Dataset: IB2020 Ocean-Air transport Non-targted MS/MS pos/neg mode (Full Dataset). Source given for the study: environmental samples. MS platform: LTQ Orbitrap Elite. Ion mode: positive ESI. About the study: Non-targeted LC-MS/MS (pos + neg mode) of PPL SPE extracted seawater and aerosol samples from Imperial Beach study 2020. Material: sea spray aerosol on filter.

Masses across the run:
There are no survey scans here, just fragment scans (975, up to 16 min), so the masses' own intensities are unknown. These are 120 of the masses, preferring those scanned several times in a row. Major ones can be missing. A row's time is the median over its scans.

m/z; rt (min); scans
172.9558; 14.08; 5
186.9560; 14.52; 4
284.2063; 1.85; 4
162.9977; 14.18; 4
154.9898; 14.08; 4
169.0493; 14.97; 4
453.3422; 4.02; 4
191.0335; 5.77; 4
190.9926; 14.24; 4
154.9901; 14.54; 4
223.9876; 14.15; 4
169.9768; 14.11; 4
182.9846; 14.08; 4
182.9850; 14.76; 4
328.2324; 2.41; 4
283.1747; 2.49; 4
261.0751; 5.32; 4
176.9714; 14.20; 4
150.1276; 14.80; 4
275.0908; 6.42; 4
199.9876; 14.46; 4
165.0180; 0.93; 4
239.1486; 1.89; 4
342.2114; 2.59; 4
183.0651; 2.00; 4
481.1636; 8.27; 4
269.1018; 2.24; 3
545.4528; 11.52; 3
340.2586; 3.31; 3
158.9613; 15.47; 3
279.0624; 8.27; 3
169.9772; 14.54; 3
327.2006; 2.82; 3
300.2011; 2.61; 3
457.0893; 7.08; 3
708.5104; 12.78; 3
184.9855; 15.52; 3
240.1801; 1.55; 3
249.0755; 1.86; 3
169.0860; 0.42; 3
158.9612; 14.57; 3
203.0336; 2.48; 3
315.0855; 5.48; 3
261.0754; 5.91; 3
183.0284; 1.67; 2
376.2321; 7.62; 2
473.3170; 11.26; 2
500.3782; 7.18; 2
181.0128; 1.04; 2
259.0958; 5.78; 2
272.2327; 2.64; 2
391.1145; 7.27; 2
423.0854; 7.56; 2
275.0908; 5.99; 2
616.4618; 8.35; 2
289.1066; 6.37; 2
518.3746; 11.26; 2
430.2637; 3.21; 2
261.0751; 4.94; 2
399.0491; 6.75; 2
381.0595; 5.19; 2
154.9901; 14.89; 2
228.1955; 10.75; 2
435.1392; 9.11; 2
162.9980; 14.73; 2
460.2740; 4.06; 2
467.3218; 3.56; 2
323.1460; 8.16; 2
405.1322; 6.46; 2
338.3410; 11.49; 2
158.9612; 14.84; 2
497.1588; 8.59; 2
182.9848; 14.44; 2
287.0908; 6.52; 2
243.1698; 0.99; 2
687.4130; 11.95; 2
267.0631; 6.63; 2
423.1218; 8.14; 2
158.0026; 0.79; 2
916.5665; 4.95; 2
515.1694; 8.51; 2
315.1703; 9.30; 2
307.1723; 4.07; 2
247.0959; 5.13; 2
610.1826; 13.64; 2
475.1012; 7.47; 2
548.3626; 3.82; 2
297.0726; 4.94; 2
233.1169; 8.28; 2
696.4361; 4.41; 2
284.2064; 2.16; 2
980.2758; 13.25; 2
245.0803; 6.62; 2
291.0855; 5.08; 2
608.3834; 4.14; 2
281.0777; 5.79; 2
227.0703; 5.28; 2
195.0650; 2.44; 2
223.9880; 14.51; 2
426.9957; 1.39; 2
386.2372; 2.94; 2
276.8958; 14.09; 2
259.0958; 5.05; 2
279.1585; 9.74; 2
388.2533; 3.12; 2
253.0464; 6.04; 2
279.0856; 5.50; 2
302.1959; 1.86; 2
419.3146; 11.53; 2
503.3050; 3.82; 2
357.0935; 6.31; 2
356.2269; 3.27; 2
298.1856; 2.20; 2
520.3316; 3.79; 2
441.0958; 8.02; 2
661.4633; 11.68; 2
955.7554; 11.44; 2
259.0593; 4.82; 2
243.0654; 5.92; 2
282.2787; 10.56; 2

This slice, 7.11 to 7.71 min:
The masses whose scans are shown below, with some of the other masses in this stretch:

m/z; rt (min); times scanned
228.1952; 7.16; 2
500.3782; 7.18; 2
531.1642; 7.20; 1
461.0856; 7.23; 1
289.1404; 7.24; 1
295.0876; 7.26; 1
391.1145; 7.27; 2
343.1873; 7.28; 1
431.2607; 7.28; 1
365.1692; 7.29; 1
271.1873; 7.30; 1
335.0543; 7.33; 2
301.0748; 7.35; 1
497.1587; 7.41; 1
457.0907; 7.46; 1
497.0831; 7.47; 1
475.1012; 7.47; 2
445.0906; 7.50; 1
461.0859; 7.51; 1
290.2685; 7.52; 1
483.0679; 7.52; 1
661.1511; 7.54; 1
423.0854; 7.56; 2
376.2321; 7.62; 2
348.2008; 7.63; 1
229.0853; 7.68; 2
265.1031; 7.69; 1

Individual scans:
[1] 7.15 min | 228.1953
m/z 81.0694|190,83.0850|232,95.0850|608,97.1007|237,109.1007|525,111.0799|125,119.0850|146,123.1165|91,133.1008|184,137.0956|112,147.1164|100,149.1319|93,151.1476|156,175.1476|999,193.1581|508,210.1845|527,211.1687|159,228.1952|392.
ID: Ion formula C13H26NO2+; adduct and structure open. Likely class: Fatty Acyls.
Annotated peaks:
- 81.0694 C6H9+
- 83.0850 C6H11+
- 95.0850 C7H11+
- 97.1007 C7H13+
- 109.1007 C8H13+
- 111.0799 C7H11O+
- 119.0850 C9H11+
- 123.1165 C9H15+
- 133.1008 C10H13+
- 147.1164 C11H15+
- 149.1319 C11H17+
- 151.1476 C11H19+ (C2H7NO2 lost)
- 175.1476 C13H19+ (2 H2O + NH3 lost)
- 193.1581 C13H21O+ (H2O + NH3 lost)
- 210.1845 C13H24NO+ (H2O lost)
- 211.1687 C13H23O2+ (NH3 lost)
- 228.1952 C13H26NO2+ precursor

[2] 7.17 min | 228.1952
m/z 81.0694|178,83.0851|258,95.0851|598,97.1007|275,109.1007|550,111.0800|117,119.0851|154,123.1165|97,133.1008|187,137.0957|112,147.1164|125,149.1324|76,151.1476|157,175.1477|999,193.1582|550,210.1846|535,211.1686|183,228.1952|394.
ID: Ion formula C13H26NO2+; adduct and structure open. Likely class: Fatty Acyls.
Annotated peaks:
- 81.0694 C6H9+
- 83.0851 C6H11+
- 95.0851 C7H11+
- 97.1007 C7H13+
- 109.1007 C8H13+
- 111.0800 C7H11O+
- 119.0851 C9H11+
- 123.1165 C9H15+
- 133.1008 C10H13+
- 147.1164 C11H15+
- 149.1324 C11H17+
- 151.1476 C11H19+ (C2H7NO2 lost)
- 175.1477 C13H19+ (2 H2O + NH3 lost)
- 193.1582 C13H21O+ (H2O + NH3 lost)
- 210.1846 C13H24NO+ (H2O lost)
- 211.1686 C13H23O2+ (NH3 lost)
- 228.1952 C13H26NO2+ precursor

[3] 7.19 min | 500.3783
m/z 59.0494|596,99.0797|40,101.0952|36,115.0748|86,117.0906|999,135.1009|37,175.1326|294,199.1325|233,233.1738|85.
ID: Likely PPG (8), CC(O)COC(C)COC(C)COC(C)COC(C)COC(C)COC(C)COC(C)CO (C24H50O9, [M+NH4]+). Likely class: Organooxygen compounds.
Ranked candidates for C24H50O9 [M+NH4]+:
- PPG (8), CC(O)COC(C)COC(C)COC(C)COC(C)COC(C)COC(C)COC(C)CO 0.70
- CC(O)COC(C)COC(C)COC(C)COCC(C)OCC(C)OCC(C)OCC(C)O 0.06
- other 0.24
Annotated peaks:
- 59.0494 C3H7O+
- 99.0797 C6H11O+
- 115.0748 C6H11O2+
- 117.0906 C6H13O2+
- 175.1326 C9H19O3+
- 199.1325 C11H19O3+
- 233.1738 C12H25O4+

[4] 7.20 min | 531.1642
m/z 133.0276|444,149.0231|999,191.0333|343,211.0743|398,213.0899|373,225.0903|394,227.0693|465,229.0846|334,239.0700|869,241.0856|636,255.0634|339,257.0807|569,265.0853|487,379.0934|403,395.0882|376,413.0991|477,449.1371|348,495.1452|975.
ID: Tentative composition C30H27O9+.
Annotated peaks:
- 133.0276 C8H5O2+
- 149.0231 C8H5O3+
- 191.0333 C10H7O4+
- 211.0743 C14H11O2+
- 213.0899 C14H13O2+
- 225.0903 C15H13O2+
- 227.0693 C14H11O3+
- 229.0846 C14H13O3+
- 239.0700 C15H11O3+
- 241.0856 C15H13O3+
- 255.0634 C15H11O4+
- 257.0807 C15H13O4+
- 265.0853 C17H13O3+
- 413.0991 C25H17O6+
- 449.1371 C29H21O5+

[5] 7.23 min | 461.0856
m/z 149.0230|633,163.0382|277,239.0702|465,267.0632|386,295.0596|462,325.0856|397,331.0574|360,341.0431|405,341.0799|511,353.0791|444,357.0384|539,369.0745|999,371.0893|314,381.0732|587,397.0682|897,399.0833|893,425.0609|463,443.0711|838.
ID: Likely formula C25H16O9 ([M+H]+, ion C25H17O9+).
Ranked candidates for C25H16O9 [M+H]+:
- O=C(O)C=CC=CC1=C(c2ccccc2C(=O)O)C(=O)C(O)=C(c2ccccc2C(=O)O)C1=O 0.12
- other 0.88
Annotated peaks:
- 149.0230 C8H5O3+
- 163.0382 C9H7O3+
- 239.0702 C15H11O3+
- 295.0596 C17H11O5+
- 325.0856 C22H13O3+
- 341.0799 C22H13O4+
- 353.0791 C23H13O4+
- 369.0745 C23H13O5+ (C2H4O4 lost)
- 371.0893 C23H15O5+ (C2H2O4 lost)
- 381.0732 C24H13O5+ (CH4O4 lost)
- 397.0682 C24H13O6+ (CH2O2 + H2O lost)
- 399.0833 C24H15O6+ (CH2O3 lost)

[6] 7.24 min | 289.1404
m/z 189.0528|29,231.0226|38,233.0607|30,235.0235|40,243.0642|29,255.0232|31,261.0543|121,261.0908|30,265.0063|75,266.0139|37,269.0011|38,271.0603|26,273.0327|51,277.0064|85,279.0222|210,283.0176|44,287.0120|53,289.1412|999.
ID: Tentative composition C15H22NaO4+. A better scan would help confirm this.

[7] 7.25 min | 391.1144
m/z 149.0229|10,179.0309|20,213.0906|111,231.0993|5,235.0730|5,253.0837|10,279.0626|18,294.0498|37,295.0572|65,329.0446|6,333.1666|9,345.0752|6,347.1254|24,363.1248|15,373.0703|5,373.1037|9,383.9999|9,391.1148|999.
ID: Tentative composition C21H20NaO6+.
Annotated peaks:
- 149.0229 C8H5O3+
- 179.0309 C7H8NaO4+
- 213.0906 C14H13O2+
- 235.0730 C14H12NaO2+
- 253.0837 C14H14NaO3+
- 279.0626 C15H12NaO4+
- 294.0498 C15H11NaO5+•
- 295.0572 C15H12NaO5+ (C6H8O lost)
- 347.1254 C20H20NaO4+ (CO2 lost)
- 373.1037 C21H18NaO5+ (H2O lost)
- 391.1148 C21H20NaO6+ precursor

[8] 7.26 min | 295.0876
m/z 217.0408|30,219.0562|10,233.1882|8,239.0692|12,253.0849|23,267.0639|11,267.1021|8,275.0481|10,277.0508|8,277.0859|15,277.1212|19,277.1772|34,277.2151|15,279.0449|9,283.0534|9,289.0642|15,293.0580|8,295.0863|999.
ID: Neutral losses: C6H6 to 217.0408. Formula: undetermined. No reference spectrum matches.

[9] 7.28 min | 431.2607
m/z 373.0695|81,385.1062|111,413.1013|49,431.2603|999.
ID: Ion formula C20H40NaO8+; adduct and structure open. Another ion of the same compound would help confirm this.

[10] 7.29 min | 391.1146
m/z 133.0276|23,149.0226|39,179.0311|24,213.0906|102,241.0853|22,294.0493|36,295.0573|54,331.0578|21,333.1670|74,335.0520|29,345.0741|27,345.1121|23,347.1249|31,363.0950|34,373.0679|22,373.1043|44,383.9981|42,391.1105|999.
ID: Neutral losses: H2O to 373.1043, CO2 to 347.1249, C4H8 to 335.0520. Formula: undetermined. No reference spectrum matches.

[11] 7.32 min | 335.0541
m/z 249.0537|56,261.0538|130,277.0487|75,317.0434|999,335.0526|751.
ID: Ion formula C19H11O6+; adduct and structure open.
Annotated peaks:
- 249.0537 C16H9O3+ (C3H2O3 lost)
- 261.0538 C17H9O3+ (C2H2O3 lost)
- 277.0487 C17H9O4+ (C2H2O2 lost)
- 335.0526 C19H11O6+ precursor

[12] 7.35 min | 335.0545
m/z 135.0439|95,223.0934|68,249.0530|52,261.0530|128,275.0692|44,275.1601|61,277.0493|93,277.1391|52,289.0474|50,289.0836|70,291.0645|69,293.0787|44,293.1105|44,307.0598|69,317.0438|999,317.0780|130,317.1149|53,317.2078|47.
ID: Ion formula C19H11O6+; adduct and structure open.
Annotated peaks:
- 249.0530 C16H9O3+ (C3H2O3 lost)
- 261.0530 C17H9O3+ (C2H2O3 lost)
- 277.0493 C17H9O4+ (C2H2O2 lost)
- 291.0645 C18H11O4+ (CO2 lost)
- 307.0598 C18H11O5+ (CO lost)

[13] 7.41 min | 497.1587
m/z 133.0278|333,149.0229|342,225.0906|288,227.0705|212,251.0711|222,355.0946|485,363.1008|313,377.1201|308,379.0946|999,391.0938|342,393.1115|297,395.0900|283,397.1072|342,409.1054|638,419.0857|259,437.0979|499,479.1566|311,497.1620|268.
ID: Tentative composition C30H25O7+.
Annotated peaks:
- 133.0278 C8H5O2+
- 149.0229 C8H5O3+
- 225.0906 C15H13O2+
- 227.0705 C14H11O3+
- 355.0946 C23H15O4+
- 363.1008 C25H15O3+
- 379.0946 C25H15O4+
- 391.0938 C26H15O4+
- 393.1115 C26H17O4+
- 395.0900 C25H15O5+
- 397.1072 C25H17O5+
- 409.1054 C26H17O5+ (C4H8O2 lost)
- 497.1620 C30H25O7+ precursor

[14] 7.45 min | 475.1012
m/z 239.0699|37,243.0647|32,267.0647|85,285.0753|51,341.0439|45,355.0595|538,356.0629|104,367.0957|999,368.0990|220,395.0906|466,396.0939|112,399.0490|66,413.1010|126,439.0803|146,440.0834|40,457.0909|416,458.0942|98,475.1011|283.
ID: Ion formula C26H19O9+; adduct and structure open.
Annotated peaks:
- 267.0647 C16H11O4+
- 285.0753 C16H13O5+
- 367.0957 C24H15O4+
- 395.0906 C25H15O5+ (CH4O4 lost)
- 413.1010 C25H17O6+ (CH2O3 lost)
- 439.0803 C26H15O7+ (2 H2O lost)
- 457.0909 C26H17O8+ (H2O lost)
- 475.1011 C26H19O9+ precursor

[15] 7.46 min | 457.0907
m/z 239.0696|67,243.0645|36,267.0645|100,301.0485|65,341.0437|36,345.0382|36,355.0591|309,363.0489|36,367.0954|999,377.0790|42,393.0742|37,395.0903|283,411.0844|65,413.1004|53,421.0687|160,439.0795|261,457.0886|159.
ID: Ion formula C26H17O8+; adduct and structure open.
Annotated peaks:
- 239.0696 C15H11O3+
- 267.0645 C16H11O4+
- 367.0954 C24H15O4+ (C2H2O4 lost)
- 377.0790 C25H13O4+ (CH4O4 lost)
- 395.0903 C25H15O5+ (CH2O3 lost)
- 411.0844 C25H15O6+ (CH2O2 lost)
- 413.1004 C25H17O6+ (CO2 lost)
- 439.0795 C26H15O7+ (H2O lost)
- 457.0886 C26H17O8+ precursor

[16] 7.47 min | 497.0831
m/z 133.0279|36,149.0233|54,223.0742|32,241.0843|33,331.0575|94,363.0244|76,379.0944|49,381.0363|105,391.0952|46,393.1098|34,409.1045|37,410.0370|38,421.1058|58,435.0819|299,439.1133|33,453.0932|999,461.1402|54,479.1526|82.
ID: Ion formula C26H18NaO9+; adduct and structure open. Another ion of the same compound would help confirm this.
Annotated peaks:
- 149.0233 C8H5O3+
- 331.0575 C18H12NaO5+
- 379.0944 C25H15O4+
- 435.0819 C25H16NaO6+ (CH2O3 lost)
- 453.0932 C25H18NaO7+ (CO2 lost)

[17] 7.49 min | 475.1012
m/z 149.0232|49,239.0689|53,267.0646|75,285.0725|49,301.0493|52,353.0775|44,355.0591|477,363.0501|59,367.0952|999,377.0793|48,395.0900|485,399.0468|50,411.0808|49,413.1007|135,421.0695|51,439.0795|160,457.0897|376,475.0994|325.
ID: Ion formula C26H19O9+; adduct and structure open.
Annotated peaks:
- 149.0232 C8H5O3+
- 239.0689 C15H11O3+
- 267.0646 C16H11O4+
- 363.0501 C20H11O7+
- 367.0952 C24H15O4+
- 377.0793 C25H13O4+
- 395.0900 C25H15O5+ (CH4O4 lost)
- 413.1007 C25H17O6+ (CH2O3 lost)
- 439.0795 C26H15O7+ (2 H2O lost)
- 457.0897 C26H17O8+ (H2O lost)
- 475.0994 C26H19O9+ precursor

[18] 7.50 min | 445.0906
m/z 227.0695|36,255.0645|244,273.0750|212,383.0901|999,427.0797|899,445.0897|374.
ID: Ion formula C25H17O8+; adduct and structure open.
Annotated peaks:
- 255.0645 C15H11O4+
- 383.0901 C24H15O5+ (CH2O3 lost)
- 427.0797 C25H15O7+ (H2O lost)
- 445.0897 C25H17O8+ precursor

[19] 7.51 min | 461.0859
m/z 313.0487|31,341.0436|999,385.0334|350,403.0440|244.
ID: Ranked ion formulas (unconfirmed): C25H17O9+, score 0.86. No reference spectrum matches.

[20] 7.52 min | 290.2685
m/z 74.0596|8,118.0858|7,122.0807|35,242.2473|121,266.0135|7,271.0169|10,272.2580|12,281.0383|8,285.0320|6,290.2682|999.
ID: [M+H]+ of C16H35NO3; a weak lead is N,N-bis(2-hydroxyethyl)dodecan-1-amine oxide, CCCCCCCCCCCC[N+]([O-])(CCO)CCO or something close to it. Likely class: Organonitrogen compounds.
Annotated peaks:
- 74.0596 C3H8NO+
- 118.0858 C5H12NO2+
- 122.0807 C4H12NO3+
- 242.2473 C15H32NO+ (CH4O2 lost)
- 272.2580 C16H34NO2+ (H2O lost)
- 290.2682 C16H36NO3+ precursor

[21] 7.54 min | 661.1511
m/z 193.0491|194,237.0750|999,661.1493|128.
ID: Likely formula C32H30O14 ([M+Na]+, ion C32H30NaO14+). Likely class: Benzene and substituted derivatives.
Ranked candidates for C32H30O14 [M+Na]+:
- O=C(OCCO)c1ccc(C(=O)OCCOC(=O)c2ccc(C(=O)OCCOC(=O)c3ccc(C(=O)OCCO)cc3)cc2)cc1 0.46
- O=C(OCCO)c1cccc(C(=O)OCCOC(=O)c2ccc(C(=O)OCCOC(=O)c3cccc(C(=O)OCCO)c3)cc2)c1 0.03
- other 0.51
Annotated peaks:
- 193.0491 C10H9O4+
- 237.0750 C12H13O5+
- 661.1493 C32H30NaO14+ precursor

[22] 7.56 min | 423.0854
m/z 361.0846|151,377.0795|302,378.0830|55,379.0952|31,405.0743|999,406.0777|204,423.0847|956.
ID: Tentative composition C26H15O6+.
Annotated peaks:
- 361.0846 C25H13O3+ (CH2O3 lost)
- 377.0795 C25H13O4+ (CH2O2 lost)
- 423.0847 C26H15O6+ precursor

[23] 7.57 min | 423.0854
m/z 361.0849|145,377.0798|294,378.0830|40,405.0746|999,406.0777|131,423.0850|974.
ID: Tentative composition C26H15O6+.
Annotated peaks:
- 361.0849 C25H13O3+ (CH2O3 lost)
- 377.0798 C25H13O4+ (CH2O2 lost)
- 423.0850 C26H15O6+ precursor

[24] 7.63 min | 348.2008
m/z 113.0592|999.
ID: Tentative composition C16H30NO7+. A better scan would help confirm this.
Annotated peaks:
- 113.0592 C6H9O2+

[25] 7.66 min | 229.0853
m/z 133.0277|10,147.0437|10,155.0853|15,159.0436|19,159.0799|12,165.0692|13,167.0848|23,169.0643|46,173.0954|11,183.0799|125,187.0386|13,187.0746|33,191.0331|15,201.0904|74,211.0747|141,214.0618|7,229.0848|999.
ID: Ion formula C14H13O3+; adduct and structure open.
Annotated peaks:
- 133.0277 C8H5O2+ (C6H8O lost)
- 147.0437 C9H7O2+ (C5H6O lost)
- 155.0853 C12H11+ (C2H2O3 lost)
- 159.0436 C10H7O2+ (C4H6O lost)
- 159.0799 C11H11O+ (C3H2O2 lost)
- 165.0692 C13H9+ (CH2O2 + H2O lost)
- 167.0848 C13H11+ (CH2O3 lost)
- 169.0643 C12H9O+ (C2H4O2 lost)
- 173.0954 C12H13O+ (C2O2 lost)
- 183.0799 C13H11O+ (CH2O2 lost)
- 187.0386 C11H7O3+ (C3H6 lost)
- 187.0746 C12H11O2+ (C2H2O lost)
- 201.0904 C13H13O2+ (CO lost)
- 211.0747 C14H11O2+ (H2O lost)
- 229.0848 C14H13O3+ precursor

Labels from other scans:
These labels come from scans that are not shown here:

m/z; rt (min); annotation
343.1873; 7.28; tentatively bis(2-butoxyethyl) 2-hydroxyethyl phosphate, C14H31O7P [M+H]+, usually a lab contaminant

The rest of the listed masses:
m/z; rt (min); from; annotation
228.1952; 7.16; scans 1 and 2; C13H26NO2+
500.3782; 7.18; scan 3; likely PPG (8), C24H50O9 [M+NH4]+, usually a lab contaminant
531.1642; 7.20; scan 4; tentatively C30H27O9+
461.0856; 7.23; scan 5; probably C25H16O9 [M+H]+
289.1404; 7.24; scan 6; tentatively C15H22NaO4+
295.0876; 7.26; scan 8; not assigned
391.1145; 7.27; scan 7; tentatively C21H20NaO6+
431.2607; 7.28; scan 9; probably C20H40NaO8+
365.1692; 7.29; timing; probably [M+Na]+ of the molecule that gives 343.1873 (tentatively bis(2-butoxyethyl) 2-hydroxyethyl phosphate), usually a lab contaminant
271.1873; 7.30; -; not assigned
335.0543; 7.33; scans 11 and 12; C19H11O6+
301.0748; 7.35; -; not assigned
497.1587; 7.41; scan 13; tentatively C30H25O7+
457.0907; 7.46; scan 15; C26H17O8+
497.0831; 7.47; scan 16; probably C26H18NaO9+
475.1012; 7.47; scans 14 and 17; C26H19O9+
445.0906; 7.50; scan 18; C25H17O8+
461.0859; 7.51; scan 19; not assigned
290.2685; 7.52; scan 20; tentatively N,N-bis(2-hydroxyethyl)dodecan-1-amine oxide or an isomer, C16H35NO3 [M+H]+, usually a lab contaminant
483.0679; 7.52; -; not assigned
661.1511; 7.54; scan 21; probably C32H30O14 [M+Na]+
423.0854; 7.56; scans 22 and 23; tentatively C26H15O6+
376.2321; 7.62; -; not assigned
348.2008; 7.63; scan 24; tentatively C16H30NO7+
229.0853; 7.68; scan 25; C14H13O3+
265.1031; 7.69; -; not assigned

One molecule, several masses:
- At 7.28 min, 2 masses probably come from one molecule, tentatively bis(2-butoxyethyl) 2-hydroxyethyl phosphate (C14H31O7P), usually a lab contaminant: 343.1873 [M+H]+ and 365.1692 [M+Na]+.